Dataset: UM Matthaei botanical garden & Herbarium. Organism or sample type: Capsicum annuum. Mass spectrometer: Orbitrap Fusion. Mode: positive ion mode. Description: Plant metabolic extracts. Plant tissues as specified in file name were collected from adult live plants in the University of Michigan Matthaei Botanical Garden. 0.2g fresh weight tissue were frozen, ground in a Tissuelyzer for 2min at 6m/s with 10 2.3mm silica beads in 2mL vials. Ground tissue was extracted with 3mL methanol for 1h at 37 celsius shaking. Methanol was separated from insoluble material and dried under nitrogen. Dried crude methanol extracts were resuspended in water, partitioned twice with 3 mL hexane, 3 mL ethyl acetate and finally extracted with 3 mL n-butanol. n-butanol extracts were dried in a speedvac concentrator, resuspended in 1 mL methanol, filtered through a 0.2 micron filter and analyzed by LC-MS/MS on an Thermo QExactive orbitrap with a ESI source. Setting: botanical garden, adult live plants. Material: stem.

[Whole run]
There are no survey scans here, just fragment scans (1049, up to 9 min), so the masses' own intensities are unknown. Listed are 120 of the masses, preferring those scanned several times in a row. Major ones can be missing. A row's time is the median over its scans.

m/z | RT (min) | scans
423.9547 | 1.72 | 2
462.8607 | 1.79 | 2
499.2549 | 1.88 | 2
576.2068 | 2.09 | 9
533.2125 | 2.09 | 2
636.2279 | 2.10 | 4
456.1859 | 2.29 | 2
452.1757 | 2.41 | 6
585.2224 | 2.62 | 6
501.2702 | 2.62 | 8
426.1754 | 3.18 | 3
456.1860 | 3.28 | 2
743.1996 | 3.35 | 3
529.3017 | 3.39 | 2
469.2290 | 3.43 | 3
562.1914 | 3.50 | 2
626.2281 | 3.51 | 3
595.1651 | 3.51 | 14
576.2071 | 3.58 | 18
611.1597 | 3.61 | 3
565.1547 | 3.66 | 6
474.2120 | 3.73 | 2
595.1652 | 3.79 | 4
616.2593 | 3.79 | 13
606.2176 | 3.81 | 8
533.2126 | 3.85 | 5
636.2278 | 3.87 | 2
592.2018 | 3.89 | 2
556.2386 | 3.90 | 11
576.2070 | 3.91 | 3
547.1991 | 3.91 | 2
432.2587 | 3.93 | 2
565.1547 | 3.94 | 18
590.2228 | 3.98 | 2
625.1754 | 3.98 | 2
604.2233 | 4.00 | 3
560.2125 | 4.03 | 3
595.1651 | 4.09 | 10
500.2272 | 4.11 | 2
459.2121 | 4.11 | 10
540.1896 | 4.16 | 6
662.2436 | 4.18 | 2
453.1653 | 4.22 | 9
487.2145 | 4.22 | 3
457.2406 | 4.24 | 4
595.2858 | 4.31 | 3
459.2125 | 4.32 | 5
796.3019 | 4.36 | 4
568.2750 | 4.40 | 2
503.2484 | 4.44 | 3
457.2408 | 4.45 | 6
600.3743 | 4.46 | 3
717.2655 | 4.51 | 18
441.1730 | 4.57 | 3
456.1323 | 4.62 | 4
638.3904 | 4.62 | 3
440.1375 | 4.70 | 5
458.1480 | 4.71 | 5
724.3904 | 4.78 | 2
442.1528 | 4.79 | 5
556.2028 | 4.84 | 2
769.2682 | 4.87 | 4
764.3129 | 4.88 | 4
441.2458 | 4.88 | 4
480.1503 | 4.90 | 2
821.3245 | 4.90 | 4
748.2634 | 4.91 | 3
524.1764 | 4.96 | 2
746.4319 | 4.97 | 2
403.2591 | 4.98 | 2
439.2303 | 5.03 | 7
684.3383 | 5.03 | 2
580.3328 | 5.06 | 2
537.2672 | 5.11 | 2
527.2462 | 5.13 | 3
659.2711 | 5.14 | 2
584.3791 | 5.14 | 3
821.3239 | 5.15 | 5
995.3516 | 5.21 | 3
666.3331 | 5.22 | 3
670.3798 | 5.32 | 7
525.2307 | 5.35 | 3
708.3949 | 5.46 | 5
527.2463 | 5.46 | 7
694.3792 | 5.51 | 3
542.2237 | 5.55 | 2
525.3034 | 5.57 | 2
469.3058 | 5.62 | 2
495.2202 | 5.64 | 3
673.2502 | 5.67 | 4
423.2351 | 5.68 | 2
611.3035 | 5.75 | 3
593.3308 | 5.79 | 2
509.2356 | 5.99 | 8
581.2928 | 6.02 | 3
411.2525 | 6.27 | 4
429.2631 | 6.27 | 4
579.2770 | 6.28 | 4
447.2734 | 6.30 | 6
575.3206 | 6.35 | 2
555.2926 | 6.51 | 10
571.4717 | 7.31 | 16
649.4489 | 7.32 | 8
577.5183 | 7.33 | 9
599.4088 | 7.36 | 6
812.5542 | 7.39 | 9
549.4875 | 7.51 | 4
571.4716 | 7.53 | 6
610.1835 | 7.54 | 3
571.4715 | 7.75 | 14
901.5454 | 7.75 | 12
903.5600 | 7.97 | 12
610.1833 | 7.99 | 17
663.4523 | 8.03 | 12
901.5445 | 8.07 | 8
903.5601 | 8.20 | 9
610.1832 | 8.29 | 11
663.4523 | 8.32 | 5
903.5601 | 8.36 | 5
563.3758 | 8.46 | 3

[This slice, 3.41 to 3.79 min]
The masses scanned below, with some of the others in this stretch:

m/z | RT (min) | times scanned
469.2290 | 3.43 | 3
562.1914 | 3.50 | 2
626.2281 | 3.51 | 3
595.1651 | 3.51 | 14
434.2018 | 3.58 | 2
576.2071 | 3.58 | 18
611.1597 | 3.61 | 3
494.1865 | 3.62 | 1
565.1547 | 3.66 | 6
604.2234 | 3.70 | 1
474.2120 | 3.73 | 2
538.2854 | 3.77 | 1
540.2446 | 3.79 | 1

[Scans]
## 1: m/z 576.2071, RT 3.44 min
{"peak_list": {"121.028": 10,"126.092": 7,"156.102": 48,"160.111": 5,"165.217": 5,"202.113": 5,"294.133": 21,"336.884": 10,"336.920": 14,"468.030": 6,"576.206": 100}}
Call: Best ion formula, uncertain: C28H34NO12+. (p = 0.63).
Peak assignments:
121.028 = C7H5O2+
126.092 = C7H12NO+
156.102 = C8H14NO2+
160.111 = C11H14N+
294.133 = C15H20NO5+
576.206 = C28H34NO12+ precursor

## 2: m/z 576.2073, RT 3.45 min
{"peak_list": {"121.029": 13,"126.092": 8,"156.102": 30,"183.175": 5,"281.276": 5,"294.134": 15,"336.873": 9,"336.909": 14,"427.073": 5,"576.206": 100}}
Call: Best ion formula, uncertain: C28H34NO12+. (p = 0.63).
Peak assignments:
121.029 = C7H5O2+
126.092 = C7H12NO+
156.102 = C8H14NO2+
183.175 = C12H23O+
294.134 = C15H20NO5+
427.073 = C17H17NO12+•
576.206 = C28H34NO12+ precursor

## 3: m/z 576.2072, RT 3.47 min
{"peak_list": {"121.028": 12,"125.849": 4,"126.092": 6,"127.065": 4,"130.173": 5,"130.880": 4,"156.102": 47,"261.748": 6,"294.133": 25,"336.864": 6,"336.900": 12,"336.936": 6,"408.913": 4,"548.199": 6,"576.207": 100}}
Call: Likely formula C28H33NO12 ([M+H]+, ion C28H34NO12+). A better scan would help confirm this. (p = 0.76).
Peak assignments:
121.028 = C7H5O2+
126.092 = C7H12NO+
156.102 = C8H14NO2+
294.133 = C15H20NO5+
576.207 = C28H34NO12+ precursor

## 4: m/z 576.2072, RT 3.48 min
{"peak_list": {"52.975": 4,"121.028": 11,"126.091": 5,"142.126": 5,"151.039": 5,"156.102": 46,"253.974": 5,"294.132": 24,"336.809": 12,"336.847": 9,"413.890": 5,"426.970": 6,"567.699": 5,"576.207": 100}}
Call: Best ion formula, uncertain: C28H34NO12+. (p = 0.63).
Peak assignments:
121.028 = C7H5O2+
126.091 = C7H12NO+
151.039 = C8H7O3+
156.102 = C8H14NO2+
294.132 = C15H20NO5+
576.207 = C28H34NO12+ precursor

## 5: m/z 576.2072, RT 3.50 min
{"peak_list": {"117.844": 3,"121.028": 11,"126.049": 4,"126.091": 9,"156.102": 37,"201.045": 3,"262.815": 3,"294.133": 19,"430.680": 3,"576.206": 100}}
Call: Best ion formula, uncertain: C28H34NO12+. (p = 0.63).
Peak assignments:
121.028 = C7H5O2+
126.091 = C7H12NO+
156.102 = C8H14NO2+
294.133 = C15H20NO5+
576.206 = C28H34NO12+ precursor

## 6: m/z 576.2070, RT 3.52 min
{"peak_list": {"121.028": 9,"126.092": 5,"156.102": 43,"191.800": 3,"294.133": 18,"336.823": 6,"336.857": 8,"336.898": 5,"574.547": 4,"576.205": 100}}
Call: Best ion formula, uncertain: C28H34NO12+. (p = 0.63).
Peak assignments:
121.028 = C7H5O2+
126.092 = C7H12NO+
156.102 = C8H14NO2+
294.133 = C15H20NO5+
576.205 = C28H34NO12+ precursor

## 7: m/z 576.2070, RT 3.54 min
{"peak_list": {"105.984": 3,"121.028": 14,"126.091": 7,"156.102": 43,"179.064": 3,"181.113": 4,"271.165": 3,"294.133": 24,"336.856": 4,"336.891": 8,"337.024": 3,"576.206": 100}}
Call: Best ion formula, uncertain: C28H34NO12+. (p = 0.63).
Peak assignments:
121.028 = C7H5O2+
126.091 = C7H12NO+
156.102 = C8H14NO2+
294.133 = C15H20NO5+
576.206 = C28H34NO12+ precursor

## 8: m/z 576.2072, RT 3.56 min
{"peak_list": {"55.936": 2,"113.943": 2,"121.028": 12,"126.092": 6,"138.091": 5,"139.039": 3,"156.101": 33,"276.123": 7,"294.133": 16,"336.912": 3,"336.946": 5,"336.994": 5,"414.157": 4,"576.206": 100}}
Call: Best ion formula, uncertain: C28H34NO12+. (p = 0.63).
Peak assignments:
121.028 = C7H5O2+
126.092 = C7H12NO+
138.091 = C8H12NO+
139.039 = C7H7O3+
156.101 = C8H14NO2+
276.123 = C15H18NO4+
294.133 = C15H20NO5+
576.206 = C28H34NO12+ precursor

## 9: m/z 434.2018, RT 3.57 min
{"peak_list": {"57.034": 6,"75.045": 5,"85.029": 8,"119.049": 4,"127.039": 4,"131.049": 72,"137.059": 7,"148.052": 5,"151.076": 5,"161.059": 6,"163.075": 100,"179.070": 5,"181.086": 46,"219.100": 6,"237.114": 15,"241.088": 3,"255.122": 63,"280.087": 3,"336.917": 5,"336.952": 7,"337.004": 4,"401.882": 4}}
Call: [M+NH4]+ of C19H28O10; a weak lead is COc1cc(C=CCO)ccc1OC(CO)COC1OC(CO)C(O)C(O)C1O or something close to it. (p = 0.52).
Peak assignments:
57.034 = C3H5O+
75.045 = C3H7O2+
85.029 = C4H5O2+
131.049 = C9H7O+
137.059 = C8H9O2+
151.076 = C9H11O2+
161.059 = C10H9O2+
163.075 = C10H11O2+
179.070 = C10H11O3+
181.086 = C10H13O3+
219.100 = C13H15O3+
237.114 = C16H15NO+•
255.122 = C13H19O5+ (loss of C6H13NO5)
Ranked candidates for C19H28O10 [M+NH4]+:
COc1cc(C=CCO)ccc1OC(CO)COC1OC(CO)C(O)C(O)C1O (28%)
COc1cc(C=CCOC(CO)COC2OC(CO)C(O)C(O)C2O)ccc1O (13%)
none of these (59%)

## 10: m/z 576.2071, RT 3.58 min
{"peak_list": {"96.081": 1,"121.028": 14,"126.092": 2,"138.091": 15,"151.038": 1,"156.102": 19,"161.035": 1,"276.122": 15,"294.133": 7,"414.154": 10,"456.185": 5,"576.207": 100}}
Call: Ion formula C28H34NO12+; adduct and structure open. (p = 0.98). Likely class: Benzene and substituted derivatives.
Peak assignments:
96.081 = C6H10N+
121.028 = C7H5O2+
126.092 = C7H12NO+
138.091 = C8H12NO+
156.102 = C8H14NO2+
276.122 = C15H18NO4+
294.133 = C15H20NO5+
414.154 = C22H24NO7+ (loss of C6H10O5)
456.185 = C21H30NO10+ (loss of C7H4O2)
576.207 = C28H34NO12+ precursor

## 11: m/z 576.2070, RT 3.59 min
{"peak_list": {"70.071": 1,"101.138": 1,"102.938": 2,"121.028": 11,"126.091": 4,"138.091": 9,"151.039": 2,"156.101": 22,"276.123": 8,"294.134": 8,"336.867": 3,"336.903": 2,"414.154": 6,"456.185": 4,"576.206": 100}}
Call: Likely formula C28H33NO12 ([M+H]+, ion C28H34NO12+). (p = 0.83). Likely class: Benzene and substituted derivatives.
Peak assignments:
121.028 = C7H5O2+
126.091 = C7H12NO+
138.091 = C8H12NO+
151.039 = C8H7O3+
156.101 = C8H14NO2+
276.123 = C15H18NO4+
294.134 = C15H20NO5+
414.154 = C22H24NO7+ (loss of C6H10O5)
456.185 = C21H30NO10+ (loss of C7H4O2)
576.206 = C28H34NO12+ precursor

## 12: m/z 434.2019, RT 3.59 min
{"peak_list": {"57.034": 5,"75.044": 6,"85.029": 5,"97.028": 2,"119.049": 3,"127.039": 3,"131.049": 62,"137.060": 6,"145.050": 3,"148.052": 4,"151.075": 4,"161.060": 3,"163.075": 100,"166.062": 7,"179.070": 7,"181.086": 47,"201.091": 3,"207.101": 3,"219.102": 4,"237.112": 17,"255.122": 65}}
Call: [M+NH4]+ of C19H28O10; a weak lead is COc1cc(C=CCO)ccc1OC(CO)COC1OC(CO)C(O)C(O)C1O or something close to it. (p = 0.52).
Peak assignments:
57.034 = C3H5O+
75.044 = C3H7O2+
85.029 = C4H5O2+
131.049 = C9H7O+
137.060 = C8H9O2+
163.075 = C10H11O2+
179.070 = C10H11O3+
181.086 = C10H13O3+
237.112 = C13H17O4+ (loss of C6H15NO6)
255.122 = C13H19O5+ (loss of C6H13NO5)
Ranked candidates for C19H28O10 [M+NH4]+:
COc1cc(C=CCO)ccc1OC(CO)COC1OC(CO)C(O)C(O)C1O (28%)
COc1cc(C=CCOC(CO)COC2OC(CO)C(O)C(O)C2O)ccc1O (13%)
none of these (59%)

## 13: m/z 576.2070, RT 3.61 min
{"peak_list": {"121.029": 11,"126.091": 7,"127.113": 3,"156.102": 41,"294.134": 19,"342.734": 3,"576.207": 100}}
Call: Best ion formula, uncertain: C28H34NO12+. (p = 0.63).
Peak assignments:
121.029 = C7H5O2+
126.091 = C7H12NO+
156.102 = C8H14NO2+
294.134 = C15H20NO5+
576.207 = C28H34NO12+ precursor

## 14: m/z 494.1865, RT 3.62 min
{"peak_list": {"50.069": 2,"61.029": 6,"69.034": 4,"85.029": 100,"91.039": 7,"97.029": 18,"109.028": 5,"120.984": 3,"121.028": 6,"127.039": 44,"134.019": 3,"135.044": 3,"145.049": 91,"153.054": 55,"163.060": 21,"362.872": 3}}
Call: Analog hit: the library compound | C=CCc1ccc(OC2OC(COC3OC(CO)C(O)C(O)C3O)C(O)C(O)C2O)c(O)c1 | [M+NH4]+ | delta +1.9793 | +O -CH2. 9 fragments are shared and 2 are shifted. Likely C20H28O13, observed as [M+NH4]+. Treat the relationship as a lead only.
Peak assignments:
61.029 = C2H5O2+
69.034 = C4H5O+
85.029 = C4H5O2+
91.039 = C3H7O3+
97.029 = C5H5O2+
109.028 = C6H5O2+
127.039 = C6H7O3+
135.044 = C8H7O2+
145.049 = C6H9O4+
153.054 = C8H9O3+
163.060 = C6H11O5+

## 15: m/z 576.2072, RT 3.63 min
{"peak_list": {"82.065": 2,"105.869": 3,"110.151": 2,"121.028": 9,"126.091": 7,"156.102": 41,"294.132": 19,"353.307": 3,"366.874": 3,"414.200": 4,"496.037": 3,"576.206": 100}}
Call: Best ion formula, uncertain: C28H34NO12+. (p = 0.63).
Peak assignments:
82.065 = C5H8N+
121.028 = C7H5O2+
126.091 = C7H12NO+
156.102 = C8H14NO2+
576.206 = C28H34NO12+ precursor

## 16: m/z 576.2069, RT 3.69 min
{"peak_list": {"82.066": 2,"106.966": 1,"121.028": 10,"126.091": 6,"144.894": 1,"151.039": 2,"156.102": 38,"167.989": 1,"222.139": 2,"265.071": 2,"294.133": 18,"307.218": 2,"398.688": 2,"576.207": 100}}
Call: Best ion formula, uncertain: C28H34NO12+. (p = 0.63).
Peak assignments:
82.066 = C5H8N+
121.028 = C7H5O2+
126.091 = C7H12NO+
151.039 = C8H7O3+
156.102 = C8H14NO2+
265.071 = C13H13O6+
294.133 = C15H20NO5+
576.207 = C28H34NO12+ precursor

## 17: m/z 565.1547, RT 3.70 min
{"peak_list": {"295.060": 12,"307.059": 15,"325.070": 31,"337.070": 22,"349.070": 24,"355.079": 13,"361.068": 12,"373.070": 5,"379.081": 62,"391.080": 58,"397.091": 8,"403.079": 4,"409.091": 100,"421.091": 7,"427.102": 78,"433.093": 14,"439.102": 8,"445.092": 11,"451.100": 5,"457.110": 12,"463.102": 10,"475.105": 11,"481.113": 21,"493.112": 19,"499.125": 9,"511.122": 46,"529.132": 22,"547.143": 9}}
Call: Ion formula C26H29O14+; adduct and structure open. (p = 1.00). Likely class: Flavonoids.
Peak assignments:
295.060 = C17H11O5+
307.059 = C18H11O5+
325.070 = C18H13O6+
337.070 = C19H13O6+
397.091 = C21H17O8+ (loss of C5H12O6)
403.079 = C23H15O7+
421.091 = C23H17O8+
427.102 = C22H19O9+ (loss of C4H10O5)
433.093 = C24H17O8+
439.102 = C23H19O9+
445.092 = C25H17O8+
451.100 = C24H19O9+
463.102 = C25H19O9+
481.113 = C25H21O10+
493.112 = C26H21O10+
511.122 = C26H23O11+ (loss of 3 H2O)
529.132 = C26H25O12+ (loss of 2 H2O)
547.143 = C26H27O13+ (loss of H2O)

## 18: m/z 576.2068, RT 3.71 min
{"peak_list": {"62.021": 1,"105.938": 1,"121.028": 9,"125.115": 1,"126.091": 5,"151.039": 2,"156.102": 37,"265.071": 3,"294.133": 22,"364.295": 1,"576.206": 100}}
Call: Best ion formula, uncertain: C28H34NO12+. (p = 0.63).
Peak assignments:
121.028 = C7H5O2+
126.091 = C7H12NO+
151.039 = C8H7O3+
156.102 = C8H14NO2+
265.071 = C13H13O6+
294.133 = C15H20NO5+
576.206 = C28H34NO12+ precursor

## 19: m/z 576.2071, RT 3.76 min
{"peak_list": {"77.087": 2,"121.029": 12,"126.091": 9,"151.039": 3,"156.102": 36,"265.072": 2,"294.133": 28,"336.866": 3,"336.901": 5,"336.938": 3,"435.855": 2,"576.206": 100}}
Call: Best ion formula, uncertain: C28H34NO12+. (p = 0.63).
Peak assignments:
121.029 = C7H5O2+
126.091 = C7H12NO+
151.039 = C8H7O3+
156.102 = C8H14NO2+
294.133 = C15H20NO5+
576.206 = C28H34NO12+ precursor

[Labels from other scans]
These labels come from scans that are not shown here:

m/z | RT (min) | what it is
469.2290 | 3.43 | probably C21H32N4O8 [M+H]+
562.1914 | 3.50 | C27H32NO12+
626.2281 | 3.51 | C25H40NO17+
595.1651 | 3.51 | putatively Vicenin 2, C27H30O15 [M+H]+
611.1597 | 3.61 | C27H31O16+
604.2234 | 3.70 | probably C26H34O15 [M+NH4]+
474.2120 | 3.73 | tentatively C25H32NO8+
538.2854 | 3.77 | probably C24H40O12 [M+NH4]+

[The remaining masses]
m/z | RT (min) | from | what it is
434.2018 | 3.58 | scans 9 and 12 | tentatively COc1cc(C=CCO)ccc1OC(CO)COC1OC(CO)C(O)C(O)C1O or an isomer, C19H28O10 [M+NH4]+
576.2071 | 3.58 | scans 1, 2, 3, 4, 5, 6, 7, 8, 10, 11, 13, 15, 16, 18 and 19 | probably C28H33NO12 [M+H]+
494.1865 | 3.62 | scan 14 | probably C20H28O13 [M+NH4]+
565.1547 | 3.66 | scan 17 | C26H29O14+
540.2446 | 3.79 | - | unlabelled